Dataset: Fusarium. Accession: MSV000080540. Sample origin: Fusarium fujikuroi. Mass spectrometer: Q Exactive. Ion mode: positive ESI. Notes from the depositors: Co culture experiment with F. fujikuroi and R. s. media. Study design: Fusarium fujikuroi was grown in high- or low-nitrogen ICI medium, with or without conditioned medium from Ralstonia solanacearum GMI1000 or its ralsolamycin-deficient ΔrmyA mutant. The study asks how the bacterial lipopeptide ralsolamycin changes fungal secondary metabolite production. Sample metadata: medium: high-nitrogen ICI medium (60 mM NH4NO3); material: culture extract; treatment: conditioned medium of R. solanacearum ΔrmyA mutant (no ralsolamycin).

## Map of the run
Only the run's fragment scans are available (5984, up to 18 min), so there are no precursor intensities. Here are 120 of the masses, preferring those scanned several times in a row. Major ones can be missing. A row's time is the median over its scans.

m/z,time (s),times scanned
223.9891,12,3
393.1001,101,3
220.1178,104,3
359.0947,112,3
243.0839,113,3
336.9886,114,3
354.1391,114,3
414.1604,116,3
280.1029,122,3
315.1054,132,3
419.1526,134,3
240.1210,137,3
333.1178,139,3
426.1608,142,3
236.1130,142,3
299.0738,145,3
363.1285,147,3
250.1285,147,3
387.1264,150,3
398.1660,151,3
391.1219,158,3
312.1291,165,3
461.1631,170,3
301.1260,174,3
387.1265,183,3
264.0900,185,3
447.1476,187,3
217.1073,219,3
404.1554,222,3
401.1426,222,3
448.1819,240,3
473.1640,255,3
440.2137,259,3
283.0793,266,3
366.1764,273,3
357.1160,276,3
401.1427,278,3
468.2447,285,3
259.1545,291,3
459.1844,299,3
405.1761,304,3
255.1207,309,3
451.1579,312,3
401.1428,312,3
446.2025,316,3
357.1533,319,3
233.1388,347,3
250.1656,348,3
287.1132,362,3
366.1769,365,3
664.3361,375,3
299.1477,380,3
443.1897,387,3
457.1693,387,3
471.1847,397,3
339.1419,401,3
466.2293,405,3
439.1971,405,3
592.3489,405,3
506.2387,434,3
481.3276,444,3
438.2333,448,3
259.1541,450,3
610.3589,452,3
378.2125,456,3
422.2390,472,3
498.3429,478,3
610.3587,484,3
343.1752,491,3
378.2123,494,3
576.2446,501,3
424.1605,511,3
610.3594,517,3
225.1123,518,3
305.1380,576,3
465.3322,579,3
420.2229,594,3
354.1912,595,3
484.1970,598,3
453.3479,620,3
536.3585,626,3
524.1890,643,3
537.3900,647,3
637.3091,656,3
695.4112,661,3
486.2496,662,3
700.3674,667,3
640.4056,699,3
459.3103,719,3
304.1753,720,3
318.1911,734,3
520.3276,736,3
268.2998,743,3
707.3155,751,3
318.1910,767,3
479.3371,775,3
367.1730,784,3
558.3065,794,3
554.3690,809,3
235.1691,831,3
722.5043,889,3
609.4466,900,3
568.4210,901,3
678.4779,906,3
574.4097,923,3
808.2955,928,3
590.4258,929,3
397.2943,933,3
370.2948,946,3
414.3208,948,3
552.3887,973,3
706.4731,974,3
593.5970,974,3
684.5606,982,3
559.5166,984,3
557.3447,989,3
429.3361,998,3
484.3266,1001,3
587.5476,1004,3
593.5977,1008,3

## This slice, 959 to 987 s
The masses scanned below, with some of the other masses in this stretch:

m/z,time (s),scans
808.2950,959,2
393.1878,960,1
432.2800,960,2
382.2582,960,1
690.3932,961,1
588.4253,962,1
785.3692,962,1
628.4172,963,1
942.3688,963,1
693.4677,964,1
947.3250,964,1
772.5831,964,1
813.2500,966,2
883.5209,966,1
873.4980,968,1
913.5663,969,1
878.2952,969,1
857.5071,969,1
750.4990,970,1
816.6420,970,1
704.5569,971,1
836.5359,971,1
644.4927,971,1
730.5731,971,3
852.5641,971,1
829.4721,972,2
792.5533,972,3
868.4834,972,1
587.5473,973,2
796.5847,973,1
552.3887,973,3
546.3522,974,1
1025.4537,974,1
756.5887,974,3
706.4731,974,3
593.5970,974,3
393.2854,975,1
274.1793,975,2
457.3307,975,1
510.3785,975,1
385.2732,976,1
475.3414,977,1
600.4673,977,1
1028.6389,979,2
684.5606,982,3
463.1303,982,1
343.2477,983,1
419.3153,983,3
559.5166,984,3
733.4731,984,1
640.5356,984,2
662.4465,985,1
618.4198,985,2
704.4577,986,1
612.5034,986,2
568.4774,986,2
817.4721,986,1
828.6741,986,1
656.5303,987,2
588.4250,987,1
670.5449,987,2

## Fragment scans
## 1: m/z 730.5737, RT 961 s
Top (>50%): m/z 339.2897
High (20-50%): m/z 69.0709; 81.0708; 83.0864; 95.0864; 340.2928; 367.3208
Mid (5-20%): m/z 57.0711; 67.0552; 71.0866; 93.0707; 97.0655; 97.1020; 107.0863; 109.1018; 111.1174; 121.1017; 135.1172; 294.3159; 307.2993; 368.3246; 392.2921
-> The ion is C41H81NO7P+. (p = 1.00). Likely class: Glycerophospholipids.
Peak formulas, by exact mass:
- m/z 57.0711 C4H9+
- m/z 67.0552 C5H7+
- m/z 69.0709 C5H9+
- m/z 71.0866 C5H11+
- m/z 81.0708 C6H9+
- m/z 83.0864 C6H11+
- m/z 93.0707 C7H9+
- m/z 95.0864 C7H11+
- m/z 97.0655 C6H9O+
- m/z 97.1020 C7H13+
- m/z 107.0863 C8H11+
- m/z 109.1018 C8H13+
- m/z 111.1174 C8H15+
- m/z 121.1017 C9H13+
- m/z 135.1172 C10H15+
- m/z 294.3159 C20H40N+
- m/z 307.2993 C21H39O+
- m/z 339.2897 C21H39O3+
- m/z 367.3208 C23H43O3+
- m/z 392.2921 C20H43NO4P+

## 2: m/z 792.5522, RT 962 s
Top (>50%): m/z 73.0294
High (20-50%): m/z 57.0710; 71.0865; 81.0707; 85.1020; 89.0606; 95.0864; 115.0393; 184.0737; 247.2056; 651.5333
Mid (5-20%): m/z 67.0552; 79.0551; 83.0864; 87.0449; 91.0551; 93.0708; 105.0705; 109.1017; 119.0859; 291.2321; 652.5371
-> The ion is C45H79NO8P+. (p = 0.99). Likely class: Glycerophospholipids.
Peak formulas, by exact mass:
- m/z 57.0710 C4H9+
- m/z 67.0552 C5H7+
- m/z 71.0865 C5H11+
- m/z 73.0294 C3H5O2+
- m/z 79.0551 C6H7+
- m/z 81.0707 C6H9+
- m/z 83.0864 C6H11+
- m/z 85.1020 C6H13+
- m/z 87.0449 C4H7O2+
- m/z 91.0551 C7H7+
- m/z 93.0708 C7H9+
- m/z 95.0864 C7H11+
- m/z 105.0705 C8H9+
- m/z 109.1017 C8H13+
- m/z 115.0393 C5H7O3+
- m/z 119.0859 C9H11+
- m/z 184.0737 C5H15NO4P+
- m/z 247.2056 C17H27O+
- m/z 291.2321 C19H31O2+

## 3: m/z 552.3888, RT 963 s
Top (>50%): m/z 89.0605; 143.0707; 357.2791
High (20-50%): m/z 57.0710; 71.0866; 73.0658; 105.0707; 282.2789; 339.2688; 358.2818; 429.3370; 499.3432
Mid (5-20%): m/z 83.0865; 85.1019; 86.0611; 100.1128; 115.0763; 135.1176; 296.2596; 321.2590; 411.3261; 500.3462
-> Best ion formula, uncertain: C31H54NO7+. (p = 0.82).
Peak formulas, by exact mass:
- m/z 57.0710 C4H9+
- m/z 71.0866 C5H11+
- m/z 73.0658 C4H9O+
- m/z 83.0865 C6H11+
- m/z 85.1019 C6H13+
- m/z 105.0707 C8H9+
- m/z 115.0763 C6H11O2+
- m/z 135.1176 C10H15+
- m/z 282.2789 C18H36NO+
- m/z 296.2596 C18H34NO2+
- m/z 357.2791 C24H37O2+
- m/z 411.3261 C28H43O2+
- m/z 429.3370 C28H45O3+
- m/z 499.3432 C31H47O5+ (loss of 2 H2O + NH3)

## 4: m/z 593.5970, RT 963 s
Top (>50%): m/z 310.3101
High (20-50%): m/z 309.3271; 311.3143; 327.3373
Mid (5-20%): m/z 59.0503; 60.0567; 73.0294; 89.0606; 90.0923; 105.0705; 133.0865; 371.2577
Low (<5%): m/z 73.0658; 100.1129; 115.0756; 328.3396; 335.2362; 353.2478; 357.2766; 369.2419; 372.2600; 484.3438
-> Likely CCCCCCCCCCCCCCCCCC(=O)NCCNC(=O)CCCCCCCCCCCCCCCCC or a close isomer (C38H76N2O2, [M+H]+). (p = 0.71). Likely class: Fatty Acyls.
Peak formulas, by exact mass:
- m/z 59.0503 C3H7O+
- m/z 73.0294 C3H5O2+
- m/z 73.0658 C4H9O+
- m/z 90.0923 C4H12NO+
- m/z 100.1129 C6H14N+
- m/z 105.0705 C8H9+
- m/z 115.0756 C6H11O2+
- m/z 309.3271 C20H41N2+
- m/z 310.3101 C20H40NO+
- m/z 327.3373 C20H43N2O+

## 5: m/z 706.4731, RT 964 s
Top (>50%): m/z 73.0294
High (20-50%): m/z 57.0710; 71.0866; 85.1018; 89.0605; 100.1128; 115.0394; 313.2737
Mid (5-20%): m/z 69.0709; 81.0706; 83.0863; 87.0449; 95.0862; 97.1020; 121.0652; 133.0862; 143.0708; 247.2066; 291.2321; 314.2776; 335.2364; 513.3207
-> Best ion formula, uncertain: C36H68NO12+. (p = 0.70).
Peak formulas, by exact mass:
- m/z 57.0710 C4H9+
- m/z 69.0709 C5H9+
- m/z 71.0866 C5H11+
- m/z 73.0294 C3H5O2+
- m/z 81.0706 C6H9+
- m/z 83.0863 C6H11+
- m/z 85.1018 C6H13+
- m/z 87.0449 C4H7O2+
- m/z 89.0605 C4H9O2+
- m/z 95.0862 C7H11+
- m/z 97.1020 C7H13+
- m/z 115.0394 C5H7O3+
- m/z 121.0652 C8H9O+
- m/z 133.0862 C6H13O3+
- m/z 247.2066 C17H27O+
- m/z 291.2321 C19H31O2+
- m/z 313.2737 C19H37O3+
- m/z 335.2364 C24H31O+

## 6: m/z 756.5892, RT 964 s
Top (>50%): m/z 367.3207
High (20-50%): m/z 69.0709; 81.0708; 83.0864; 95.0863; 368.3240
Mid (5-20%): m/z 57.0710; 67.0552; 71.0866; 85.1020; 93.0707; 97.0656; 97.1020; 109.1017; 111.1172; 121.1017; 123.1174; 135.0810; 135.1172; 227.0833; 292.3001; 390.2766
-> C43H83NO7P+; most likely C43H82NO7P as [M+H]+. No structure assigned. (p = 0.98). Likely class: Glycerophospholipids.
Peak formulas, by exact mass:
- m/z 57.0710 C4H9+
- m/z 67.0552 C5H7+
- m/z 69.0709 C5H9+
- m/z 71.0866 C5H11+
- m/z 81.0708 C6H9+
- m/z 83.0864 C6H11+
- m/z 85.1020 C6H13+
- m/z 93.0707 C7H9+
- m/z 95.0863 C7H11+
- m/z 97.0656 C6H9O+
- m/z 97.1020 C7H13+
- m/z 109.1017 C8H13+
- m/z 111.1172 C8H15+
- m/z 121.1017 C9H13+
- m/z 123.1174 C9H15+
- m/z 135.0810 C9H11O+
- m/z 135.1172 C10H15+
- m/z 227.0833 C11H16O3P+
- m/z 292.3001 C20H38N+
- m/z 367.3207 C23H43O3+
- m/z 390.2766 C20H41NO4P+

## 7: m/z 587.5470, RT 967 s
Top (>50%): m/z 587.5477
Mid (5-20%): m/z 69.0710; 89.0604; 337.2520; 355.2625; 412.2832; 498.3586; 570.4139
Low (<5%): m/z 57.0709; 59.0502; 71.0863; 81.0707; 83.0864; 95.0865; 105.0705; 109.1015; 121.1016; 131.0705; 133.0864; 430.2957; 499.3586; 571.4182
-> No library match. No formula scored well. By mass alone: 121.1016 C9H13+, 109.1015 C8H13+, 105.0705 C8H9+, 95.0865 C7H11+, 89.0604 C4H9O2+, 83.0864 C6H11+, 81.0707 C6H9+, 71.0863 C5H11+, 69.0710 C5H9+, 59.0502 C3H7O+, 57.0709 C4H9+. Commonly read as 89.0604 (polyethylene glycol unit), though other structures fit.

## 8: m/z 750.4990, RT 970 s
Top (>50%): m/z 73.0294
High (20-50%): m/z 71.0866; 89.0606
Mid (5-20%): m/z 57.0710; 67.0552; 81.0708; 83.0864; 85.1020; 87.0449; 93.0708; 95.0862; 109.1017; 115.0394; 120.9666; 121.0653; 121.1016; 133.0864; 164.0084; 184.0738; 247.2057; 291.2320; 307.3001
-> C38H72NO13+; most likely C38H68O13 as [M+NH4]+. No structure assigned. (p = 0.79). Likely class: Phenol ethers. A better scan would help confirm this.
Possible structures for C38H68O13 [M+NH4]+ (probability):
- CCCCCCCCCc1ccc(OCCOCCOCCOCCOCCOCCOCCOCCOCCOCCOCCC(=O)O)cc1 (0.09)
- CCCCCCCCCc1ccc(OCCOCCOCCOCCOCCOCCOCCOCCOCCOCCOCC(=O)OC)cc1 (0.07)
- CCCCCCCCCc1ccc(OCCOCCOCCOCCOCCOCCOCCOCCOCCOCCOCCOC=O)cc1 (in silico) (0.07)
- other (0.77)
Peak formulas, by exact mass:
- m/z 57.0710 C4H9+
- m/z 67.0552 C5H7+
- m/z 71.0866 C5H11+
- m/z 73.0294 C3H5O2+
- m/z 81.0708 C6H9+
- m/z 83.0864 C6H11+
- m/z 85.1020 C6H13+
- m/z 87.0449 C4H7O2+
- m/z 89.0606 C4H9O2+
- m/z 93.0708 C7H9+
- m/z 95.0862 C7H11+
- m/z 109.1017 C8H13+
- m/z 115.0394 C5H7O3+
- m/z 121.0653 C8H9O+
- m/z 121.1016 C9H13+
- m/z 133.0864 C6H13O3+
- m/z 247.2057 C17H27O+
- m/z 291.2320 C19H31O2+
- m/z 307.3001 C21H39O+

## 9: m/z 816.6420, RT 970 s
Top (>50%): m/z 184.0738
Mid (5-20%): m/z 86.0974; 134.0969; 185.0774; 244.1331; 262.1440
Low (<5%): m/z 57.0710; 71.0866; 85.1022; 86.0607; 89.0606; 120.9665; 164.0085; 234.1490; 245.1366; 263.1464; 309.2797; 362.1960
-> Likely the lipid PC 38:1 (C46H90NO8P, [M+H]+). (p = 0.75).
Peak formulas, by exact mass:
- m/z 86.0974 C5H12N+
- m/z 134.0969 C9H12N+
- m/z 184.0738 C5H15NO4P+
- m/z 262.1440 C15H20NO3+

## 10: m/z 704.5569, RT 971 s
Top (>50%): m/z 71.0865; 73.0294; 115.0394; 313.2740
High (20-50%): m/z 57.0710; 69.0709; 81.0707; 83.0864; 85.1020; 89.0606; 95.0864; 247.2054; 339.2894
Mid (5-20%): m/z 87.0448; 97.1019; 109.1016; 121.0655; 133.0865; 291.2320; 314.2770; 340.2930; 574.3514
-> The ion is C39H79NO7P+. (p = 0.99). Likely class: Glycerophospholipids.
Peak formulas, by exact mass:
- m/z 57.0710 C4H9+
- m/z 69.0709 C5H9+
- m/z 71.0865 C5H11+
- m/z 73.0294 C3H5O2+
- m/z 81.0707 C6H9+
- m/z 83.0864 C6H11+
- m/z 85.1020 C6H13+
- m/z 87.0448 C4H7O2+
- m/z 95.0864 C7H11+
- m/z 97.1019 C7H13+
- m/z 109.1016 C8H13+
- m/z 115.0394 C5H7O3+
- m/z 121.0655 C8H9O+
- m/z 247.2054 C17H27O+
- m/z 291.2320 C19H31O2+
- m/z 313.2740 C19H37O3+
- m/z 339.2894 C21H39O3+

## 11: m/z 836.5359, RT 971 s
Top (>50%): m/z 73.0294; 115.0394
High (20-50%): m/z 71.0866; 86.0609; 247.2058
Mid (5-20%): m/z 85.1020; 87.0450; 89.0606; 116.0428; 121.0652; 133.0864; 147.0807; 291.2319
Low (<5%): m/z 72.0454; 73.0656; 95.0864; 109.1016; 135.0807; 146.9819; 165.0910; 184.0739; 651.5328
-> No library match. No formula scored well. By mass alone: 115.0394 C5H7O3+, 89.0606 C4H9O2+, 87.0450 C4H7O2+, 86.0609 C4H8NO+, 85.1020 C6H13+, 73.0294 C3H5O2+, 71.0866 C5H11+. Commonly read as 89.0606 (polyethylene glycol unit), though other structures fit.

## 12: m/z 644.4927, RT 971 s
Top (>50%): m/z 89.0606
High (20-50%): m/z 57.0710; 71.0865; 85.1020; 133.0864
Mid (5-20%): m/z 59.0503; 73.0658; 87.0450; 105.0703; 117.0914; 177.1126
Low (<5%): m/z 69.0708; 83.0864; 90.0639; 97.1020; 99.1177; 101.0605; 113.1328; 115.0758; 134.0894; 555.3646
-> Tentatively CCCCCCCCCCCCOCCOCCOCCOCCOCCOCCOCCOCCOCCOCCO or a related isomer (C32H66O11, [M+NH4]+). (p = 0.53). Likely class: Organooxygen compounds.
Peak formulas, by exact mass:
- m/z 57.0710 C4H9+
- m/z 59.0503 C3H7O+
- m/z 71.0865 C5H11+
- m/z 73.0658 C4H9O+
- m/z 85.1020 C6H13+
- m/z 87.0450 C4H7O2+
- m/z 89.0606 C4H9O2+
- m/z 99.1177 C7H15+
- m/z 105.0703 C8H9+
- m/z 117.0914 C6H13O2+
- m/z 133.0864 C6H13O3+
- m/z 177.1126 C8H17O4+

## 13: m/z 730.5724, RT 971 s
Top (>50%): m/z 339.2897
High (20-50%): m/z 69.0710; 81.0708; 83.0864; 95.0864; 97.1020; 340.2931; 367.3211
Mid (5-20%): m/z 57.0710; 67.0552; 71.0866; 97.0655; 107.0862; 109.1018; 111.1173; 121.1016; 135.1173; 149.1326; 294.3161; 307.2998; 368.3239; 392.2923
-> The ion is C41H81NO7P+. (p = 1.00). Likely class: Glycerophospholipids.
Peak formulas, by exact mass:
- m/z 57.0710 C4H9+
- m/z 67.0552 C5H7+
- m/z 69.0710 C5H9+
- m/z 71.0866 C5H11+
- m/z 81.0708 C6H9+
- m/z 83.0864 C6H11+
- m/z 95.0864 C7H11+
- m/z 97.0655 C6H9O+
- m/z 97.1020 C7H13+
- m/z 107.0862 C8H11+
- m/z 109.1018 C8H13+
- m/z 111.1173 C8H15+
- m/z 121.1016 C9H13+
- m/z 135.1173 C10H15+
- m/z 149.1326 C11H17+
- m/z 294.3161 C20H40N+
- m/z 307.2998 C21H39O+
- m/z 339.2897 C21H39O3+
- m/z 367.3211 C23H43O3+
- m/z 392.2923 C20H43NO4P+

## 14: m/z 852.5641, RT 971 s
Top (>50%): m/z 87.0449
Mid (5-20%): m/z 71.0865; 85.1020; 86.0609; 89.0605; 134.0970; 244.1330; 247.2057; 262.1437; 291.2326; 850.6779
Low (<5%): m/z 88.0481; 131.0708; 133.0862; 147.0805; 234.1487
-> C43H82NO15+; most likely C43H78O15 as [M+NH4]+. No structure assigned. A better scan would help confirm this. (p = 0.86).
Possible structures for C43H78O15 [M+NH4]+ (probability):
- CCCCCCCCCc1ccc(OCCOCCOCCOCCOCCOCCOCCOCCOCCOCCOCCOCCOCCOC(C)=O)cc1 (in silico) (0.15)
- CCCCCCCCCc1ccc(OCCOCCOCCOCCOCCOCCOCCOCCOCCOCCOCCOCCOCCC(=O)OC)cc1 (0.03)
- other (0.82)
Peak formulas, by exact mass:
- m/z 71.0865 C5H11+
- m/z 85.1020 C6H13+
- m/z 87.0449 C4H7O2+
- m/z 89.0605 C4H9O2+
- m/z 131.0708 C6H11O3+
- m/z 133.0862 C6H13O3+
- m/z 244.1330 C15H18NO2+
- m/z 247.2057 C17H27O+
- m/z 262.1437 C15H20NO3+
- m/z 291.2326 C19H31O2+

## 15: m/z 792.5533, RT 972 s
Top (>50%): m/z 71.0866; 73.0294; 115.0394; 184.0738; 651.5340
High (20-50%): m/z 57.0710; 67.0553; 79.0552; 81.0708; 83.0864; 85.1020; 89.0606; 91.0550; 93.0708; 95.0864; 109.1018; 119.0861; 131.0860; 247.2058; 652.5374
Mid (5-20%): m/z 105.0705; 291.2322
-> The ion is C45H79NO8P+. (p = 0.99). Likely class: Glycerophospholipids.
Peak formulas, by exact mass:
- m/z 57.0710 C4H9+
- m/z 67.0553 C5H7+
- m/z 71.0866 C5H11+
- m/z 73.0294 C3H5O2+
- m/z 79.0552 C6H7+
- m/z 81.0708 C6H9+
- m/z 83.0864 C6H11+
- m/z 85.1020 C6H13+
- m/z 91.0550 C7H7+
- m/z 93.0708 C7H9+
- m/z 95.0864 C7H11+
- m/z 105.0705 C8H9+
- m/z 109.1018 C8H13+
- m/z 115.0394 C5H7O3+
- m/z 119.0861 C9H11+
- m/z 131.0860 C10H11+
- m/z 184.0738 C5H15NO4P+
- m/z 247.2058 C17H27O+
- m/z 291.2322 C19H31O2+

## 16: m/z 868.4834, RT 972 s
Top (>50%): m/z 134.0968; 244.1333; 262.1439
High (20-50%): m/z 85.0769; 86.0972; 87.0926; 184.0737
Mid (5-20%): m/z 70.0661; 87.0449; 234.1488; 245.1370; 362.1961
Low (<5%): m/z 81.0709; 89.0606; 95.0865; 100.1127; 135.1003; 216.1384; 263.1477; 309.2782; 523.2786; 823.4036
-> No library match. No formula scored well. By mass alone: 134.0968 C9H12N+, 87.0926 C4H11N2+, 87.0449 C4H7O2+, 86.0972 C5H12N+, 85.0769 C4H9N2+, 70.0661 C4H8N+.

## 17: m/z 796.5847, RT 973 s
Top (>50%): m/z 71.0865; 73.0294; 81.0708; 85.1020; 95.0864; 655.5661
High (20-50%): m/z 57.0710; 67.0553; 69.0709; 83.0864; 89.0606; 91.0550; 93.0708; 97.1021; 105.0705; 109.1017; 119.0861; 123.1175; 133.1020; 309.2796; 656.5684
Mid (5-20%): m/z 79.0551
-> Level 3: PE 40:4 | C45H82NO8P | [M+H]+.
Peak formulas, by exact mass:
- m/z 57.0710 C4H9+
- m/z 67.0553 C5H7+
- m/z 69.0709 C5H9+
- m/z 71.0865 C5H11+
- m/z 73.0294 C3H5O2+
- m/z 79.0551 C6H7+
- m/z 81.0708 C6H9+
- m/z 83.0864 C6H11+
- m/z 85.1020 C6H13+
- m/z 91.0550 C7H7+
- m/z 93.0708 C7H9+
- m/z 95.0864 C7H11+
- m/z 97.1021 C7H13+
- m/z 105.0705 C8H9+
- m/z 109.1017 C8H13+
- m/z 119.0861 C9H11+
- m/z 123.1175 C9H15+
- m/z 133.1020 C10H13+
- m/z 309.2796 C20H37O2+
- m/z 655.5661 C43H75O4+

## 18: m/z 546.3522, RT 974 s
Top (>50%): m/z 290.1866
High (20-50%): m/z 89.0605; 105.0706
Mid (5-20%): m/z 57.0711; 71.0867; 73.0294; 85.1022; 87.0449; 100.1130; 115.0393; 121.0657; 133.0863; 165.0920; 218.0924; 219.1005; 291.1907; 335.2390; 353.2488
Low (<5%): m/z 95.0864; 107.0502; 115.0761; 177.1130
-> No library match. No formula scored well. By mass alone: 121.0657 C8H9O+, 115.0393 C5H7O3+, 105.0706 C8H9+, 100.1130 C6H14N+, 89.0605 C4H9O2+, 87.0449 C4H7O2+, 85.1022 C6H13+, 73.0294 C3H5O2+, 71.0867 C5H11+, 57.0711 C4H9+. Commonly read as 89.0605 (polyethylene glycol unit), though other structures fit.

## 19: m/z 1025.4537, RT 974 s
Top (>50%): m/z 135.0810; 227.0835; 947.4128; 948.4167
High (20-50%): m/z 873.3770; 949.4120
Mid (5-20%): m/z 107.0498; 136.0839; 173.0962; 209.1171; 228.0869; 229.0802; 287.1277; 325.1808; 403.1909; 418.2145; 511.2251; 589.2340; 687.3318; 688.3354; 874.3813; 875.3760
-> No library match. No formula scored well. Precursor loses C6H6 to 947.4128. By mass alone: 107.0498 C7H7O+.

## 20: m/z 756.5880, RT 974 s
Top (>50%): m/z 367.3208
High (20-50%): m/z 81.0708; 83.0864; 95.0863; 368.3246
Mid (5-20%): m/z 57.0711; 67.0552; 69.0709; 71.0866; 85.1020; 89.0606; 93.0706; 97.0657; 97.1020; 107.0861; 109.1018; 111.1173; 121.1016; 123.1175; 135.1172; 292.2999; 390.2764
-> C43H83NO7P+; most likely C43H82NO7P as [M+H]+. No structure assigned. (p = 0.98).
Peak formulas, by exact mass:
- m/z 57.0711 C4H9+
- m/z 67.0552 C5H7+
- m/z 69.0709 C5H9+
- m/z 71.0866 C5H11+
- m/z 81.0708 C6H9+
- m/z 83.0864 C6H11+
- m/z 85.1020 C6H13+
- m/z 93.0706 C7H9+
- m/z 95.0863 C7H11+
- m/z 97.0657 C6H9O+
- m/z 97.1020 C7H13+
- m/z 107.0861 C8H11+
- m/z 109.1018 C8H13+
- m/z 111.1173 C8H15+
- m/z 121.1016 C9H13+
- m/z 123.1175 C9H15+
- m/z 135.1172 C10H15+
- m/z 292.2999 C20H38N+
- m/z 367.3208 C23H43O3+
- m/z 390.2764 C20H41NO4P+

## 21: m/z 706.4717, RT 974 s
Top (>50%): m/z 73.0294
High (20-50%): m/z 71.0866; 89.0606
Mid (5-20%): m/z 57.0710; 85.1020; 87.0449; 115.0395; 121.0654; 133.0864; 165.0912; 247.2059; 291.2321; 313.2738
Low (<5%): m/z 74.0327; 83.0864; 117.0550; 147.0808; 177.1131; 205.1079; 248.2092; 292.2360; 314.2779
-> C36H68NO12+; most likely C36H64O12 as [M+NH4]+. No structure assigned. (p = 0.91).
Possible structures for C36H64O12 [M+NH4]+ (probability):
- CCCCCCCCCc1ccc(OCCOCCOCCOCCOCCOCCOCCOCCOCCOCCOC=O)cc1 (in silico) (0.15)
- CCCCCCCCCc1ccc(OCCOCCOCCOCCOCCOCCOCCOCCOCCOCC(=O)OC)cc1 (0.08)
- CCCCCCCCCc1ccc(OCCOCCOCCOCCOCCOCCOCCOCCOCCOCCC(=O)O)cc1 (0.07)
- other (0.70)
Peak formulas, by exact mass:
- m/z 57.0710 C4H9+
- m/z 71.0866 C5H11+
- m/z 73.0294 C3H5O2+
- m/z 85.1020 C6H13+
- m/z 87.0449 C4H7O2+
- m/z 89.0606 C4H9O2+
- m/z 115.0395 C5H7O3+
- m/z 121.0654 C8H9O+
- m/z 133.0864 C6H13O3+
- m/z 147.0808 C10H11O+
- m/z 165.0912 C10H13O2+
- m/z 247.2059 C17H27O+
- m/z 291.2321 C19H31O2+
- m/z 313.2738 C19H37O3+

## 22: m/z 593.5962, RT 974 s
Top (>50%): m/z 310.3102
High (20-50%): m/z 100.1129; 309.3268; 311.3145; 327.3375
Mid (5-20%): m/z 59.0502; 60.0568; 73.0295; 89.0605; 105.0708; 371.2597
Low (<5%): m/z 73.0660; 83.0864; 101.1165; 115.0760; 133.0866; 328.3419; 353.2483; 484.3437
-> Likely CCCCCCCCCCCCCCCCCC(=O)NCCNC(=O)CCCCCCCCCCCCCCCCC or a close isomer (C38H76N2O2, [M+H]+). (p = 0.71). Likely class: Fatty Acyls.
Peak formulas, by exact mass:
- m/z 59.0502 C3H7O+
- m/z 73.0295 C3H5O2+
- m/z 83.0864 C6H11+
- m/z 100.1129 C6H14N+
- m/z 105.0708 C8H9+
- m/z 309.3268 C20H41N2+
- m/z 310.3102 C20H40NO+
- m/z 327.3375 C20H43N2O+

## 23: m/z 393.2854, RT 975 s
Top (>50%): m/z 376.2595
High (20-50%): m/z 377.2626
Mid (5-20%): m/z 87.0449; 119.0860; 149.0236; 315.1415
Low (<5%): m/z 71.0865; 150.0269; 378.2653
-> Best ion formula, uncertain: C21H37N4O3+. (p = 0.64).
Possible structures for C21H33N3O3 [M+NH4]+ (probability):
- CC(C)(C)C(=O)Nc1cc(NC(=O)C(C)(C)C)cc(NC(=O)C(C)(C)C)c1 (0.25)
- other (0.75)
Peak formulas, by exact mass:
- m/z 87.0449 C4H7O2+
- m/z 119.0860 C9H11+
- m/z 149.0236 C8H5O3+
- m/z 376.2595 C21H34N3O3+ (loss of NH3)

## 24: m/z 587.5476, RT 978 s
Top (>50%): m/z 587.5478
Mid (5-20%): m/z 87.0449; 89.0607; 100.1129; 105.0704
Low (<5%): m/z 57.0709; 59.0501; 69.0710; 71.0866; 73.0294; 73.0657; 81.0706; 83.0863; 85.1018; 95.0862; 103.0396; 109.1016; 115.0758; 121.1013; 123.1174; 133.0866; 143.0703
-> Tentatively N-[2-(hexadecanoylamino)ethyl]octadecanamide, CCCCCCCCCCCCCCCCCC(=O)NCCNC(=O)CCCCCCCCCCCCCCC or a related isomer (C36H72N2O2, [M+Na]+). Another ion of the same compound would help confirm this. (p = 0.63).
Peak formulas, by exact mass:
- m/z 57.0709 C4H9+
- m/z 59.0501 C3H7O+
- m/z 69.0710 C5H9+
- m/z 71.0866 C5H11+
- m/z 73.0294 C3H5O2+
- m/z 73.0657 C4H9O+
- m/z 81.0706 C6H9+
- m/z 83.0863 C6H11+
- m/z 85.1018 C6H13+
- m/z 87.0449 C4H7O2+
- m/z 95.0862 C7H11+
- m/z 100.1129 C6H14N+
- m/z 105.0704 C8H9+
- m/z 109.1016 C8H13+
- m/z 115.0758 C6H11O2+
- m/z 121.1013 C9H13+
- m/z 123.1174 C9H15+
- m/z 587.5478 C36H72N2NaO2+ (precursor)

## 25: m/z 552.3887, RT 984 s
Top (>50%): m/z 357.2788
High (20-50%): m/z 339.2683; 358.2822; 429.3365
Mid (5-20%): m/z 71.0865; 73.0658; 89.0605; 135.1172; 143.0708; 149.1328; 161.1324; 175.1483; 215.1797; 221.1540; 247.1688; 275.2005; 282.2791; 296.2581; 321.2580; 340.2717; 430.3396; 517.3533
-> C31H54NO7+; most likely C31H50O7 as [M+NH4]+. No structure assigned. (p = 0.72).
Possible structures for C31H50O7 [M+NH4]+ (probability):
- CC(CCC(=O)O)C1CCC2C3C(O)CC4CC(OC(=O)CCCCCC(=O)O)CCC4(C)C3CCC12C (in silico) (0.09)
- CC(=O)OCCCC(C=O)OC(=O)CCC(C)C1CCC2C3CCC4CC(O)CCC4(C)C3CC(O)C12C (0.04)
- other (0.87)
Peak formulas, by exact mass:
- m/z 71.0865 C5H11+
- m/z 73.0658 C4H9O+
- m/z 135.1172 C10H15+
- m/z 149.1328 C11H17+
- m/z 161.1324 C12H17+
- m/z 175.1483 C13H19+
- m/z 215.1797 C16H23+
- m/z 221.1540 C14H21O2+
- m/z 247.1688 C16H23O2+
- m/z 275.2005 C18H27O2+
- m/z 282.2791 C18H36NO+
- m/z 296.2581 C18H34NO2+
- m/z 357.2788 C24H37O2+
- m/z 429.3365 C28H45O3+
- m/z 517.3533 C31H49O6+ (loss of H2O + NH3)

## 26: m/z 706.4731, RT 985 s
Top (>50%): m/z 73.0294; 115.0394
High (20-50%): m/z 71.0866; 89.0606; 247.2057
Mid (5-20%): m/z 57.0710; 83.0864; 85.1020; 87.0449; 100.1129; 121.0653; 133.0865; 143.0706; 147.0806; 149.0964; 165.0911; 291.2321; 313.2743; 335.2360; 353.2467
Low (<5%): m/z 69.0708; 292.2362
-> C36H68NO12+; most likely C36H64O12 as [M+NH4]+. No structure assigned. (p = 0.87).
Possible structures for C36H64O12 [M+NH4]+ (probability):
- CCCCCCCCCc1ccc(OCCOCCOCCOCCOCCOCCOCCOCCOCCOCCOC=O)cc1 (in silico) (0.15)
- CCCCCCCCCc1ccc(OCCOCCOCCOCCOCCOCCOCCOCCOCCOCC(=O)OC)cc1 (0.08)
- CCCCCCCCCc1ccc(OCCOCCOCCOCCOCCOCCOCCOCCOCCOCCC(=O)O)cc1 (0.07)
- other (0.70)
Peak formulas, by exact mass:
- m/z 57.0710 C4H9+
- m/z 69.0708 C5H9+
- m/z 71.0866 C5H11+
- m/z 73.0294 C3H5O2+
- m/z 83.0864 C6H11+
- m/z 85.1020 C6H13+
- m/z 87.0449 C4H7O2+
- m/z 89.0606 C4H9O2+
- m/z 115.0394 C5H7O3+
- m/z 121.0653 C8H9O+
- m/z 133.0865 C6H13O3+
- m/z 147.0806 C10H11O+
- m/z 149.0964 C10H13O+
- m/z 165.0911 C10H13O2+
- m/z 247.2057 C17H27O+
- m/z 291.2321 C19H31O2+
- m/z 313.2743 C19H37O3+
- m/z 353.2467 C24H33O2+

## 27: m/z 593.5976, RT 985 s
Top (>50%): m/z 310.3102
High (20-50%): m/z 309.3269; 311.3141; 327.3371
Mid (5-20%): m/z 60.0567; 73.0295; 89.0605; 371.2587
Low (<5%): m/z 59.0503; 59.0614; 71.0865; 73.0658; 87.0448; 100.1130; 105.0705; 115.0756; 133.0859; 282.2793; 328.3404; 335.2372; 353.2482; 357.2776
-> Likely CCCCCCCCCCCCCCCCCC(=O)NCCNC(=O)CCCCCCCCCCCCCCCCC or a close isomer (C38H76N2O2, [M+H]+). (p = 0.72). Likely class: Fatty Acyls.
Peak formulas, by exact mass:
- m/z 73.0295 C3H5O2+
- m/z 100.1130 C6H14N+
- m/z 309.3269 C20H41N2+
- m/z 310.3102 C20H40NO+
- m/z 327.3371 C20H43N2O+

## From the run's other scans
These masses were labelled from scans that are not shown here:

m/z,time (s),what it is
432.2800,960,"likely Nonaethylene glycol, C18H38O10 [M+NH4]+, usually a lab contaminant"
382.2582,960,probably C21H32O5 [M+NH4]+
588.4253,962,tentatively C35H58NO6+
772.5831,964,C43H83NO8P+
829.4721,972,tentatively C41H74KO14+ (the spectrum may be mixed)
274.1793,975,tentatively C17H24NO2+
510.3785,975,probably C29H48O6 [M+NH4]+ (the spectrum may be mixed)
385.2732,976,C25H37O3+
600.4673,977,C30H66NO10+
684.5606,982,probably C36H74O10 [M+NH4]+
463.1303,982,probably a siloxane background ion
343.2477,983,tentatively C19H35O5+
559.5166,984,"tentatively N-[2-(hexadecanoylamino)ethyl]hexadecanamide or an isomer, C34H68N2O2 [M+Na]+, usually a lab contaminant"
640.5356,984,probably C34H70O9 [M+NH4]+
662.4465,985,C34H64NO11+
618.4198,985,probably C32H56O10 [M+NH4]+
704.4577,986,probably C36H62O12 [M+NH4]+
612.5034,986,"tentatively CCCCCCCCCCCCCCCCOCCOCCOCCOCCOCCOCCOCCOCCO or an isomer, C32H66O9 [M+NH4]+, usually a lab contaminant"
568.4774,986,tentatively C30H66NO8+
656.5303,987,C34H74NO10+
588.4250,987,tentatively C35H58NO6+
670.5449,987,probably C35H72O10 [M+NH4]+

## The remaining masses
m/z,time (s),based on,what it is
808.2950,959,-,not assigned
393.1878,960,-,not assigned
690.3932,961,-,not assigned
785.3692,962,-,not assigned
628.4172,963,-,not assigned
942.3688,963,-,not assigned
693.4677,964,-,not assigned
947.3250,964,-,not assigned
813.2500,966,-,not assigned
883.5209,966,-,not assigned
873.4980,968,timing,probably [M+K]+ of the molecule that gives 852.5641 (C43H78O15)
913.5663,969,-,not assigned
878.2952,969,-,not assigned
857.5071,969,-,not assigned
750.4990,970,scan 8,probably C38H68O13 [M+NH4]+
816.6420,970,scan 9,"likely PC 38:1, C46H90NO8P [M+H]+"
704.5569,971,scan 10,C39H79NO7P+
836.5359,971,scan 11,not assigned
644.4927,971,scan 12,"tentatively CCCCCCCCCCCCOCCOCCOCCOCCOCCOCCOCCOCCOCCOCCO or an isomer, C32H66O11 [M+NH4]+, usually a lab contaminant"
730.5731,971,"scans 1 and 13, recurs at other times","C41H81NO7P+ (perhaps background, or a peak's tail)"
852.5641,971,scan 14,probably C43H78O15 [M+NH4]+
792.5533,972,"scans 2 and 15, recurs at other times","C45H79NO8P+ (perhaps background, or a peak's tail)"
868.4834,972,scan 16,not assigned
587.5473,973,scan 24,"tentatively N-[2-(hexadecanoylamino)ethyl]octadecanamide or an isomer, C36H72N2O2 [M+Na]+, usually a lab contaminant"
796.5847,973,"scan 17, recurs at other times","PE 40:4, C45H82NO8P [M+H]+ (perhaps background, or a peak's tail)"
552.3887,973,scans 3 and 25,probably C31H50O7 [M+NH4]+
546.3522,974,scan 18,not assigned
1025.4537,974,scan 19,not assigned
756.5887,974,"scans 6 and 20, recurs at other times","probably C43H82NO7P [M+H]+ (perhaps background, or a peak's tail)"
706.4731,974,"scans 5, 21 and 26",probably C36H64O12 [M+NH4]+
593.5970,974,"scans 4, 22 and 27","likely CCCCCCCCCCCCCCCCCC(=O)NCCNC(=O)CCCCCCCCCCCCCCCCC or an isomer, C38H76N2O2 [M+H]+, usually a lab contaminant"
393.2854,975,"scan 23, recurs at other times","tentatively C21H37N4O3+ (perhaps background, or a peak's tail)"
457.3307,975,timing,probably [M+H-2H2O]+ of the molecule that gives 510.3785 (C29H48O6)
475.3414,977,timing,probably [M+H-H2O]+ of the molecule that gives 510.3785 (C29H48O6)
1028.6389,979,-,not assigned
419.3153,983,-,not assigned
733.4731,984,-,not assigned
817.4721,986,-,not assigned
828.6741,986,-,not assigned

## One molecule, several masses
- At 971 s, 2 masses probably come from one molecule, C43H78O15: 852.5641 [M+NH4]+ and 873.4980 [M+K]+.
- At 975 s, 3 masses probably come from one molecule, C29H48O6: 510.3785 [M+NH4]+, 475.3414 [M+H-H2O]+ and 457.3307 [M+H-2H2O]+.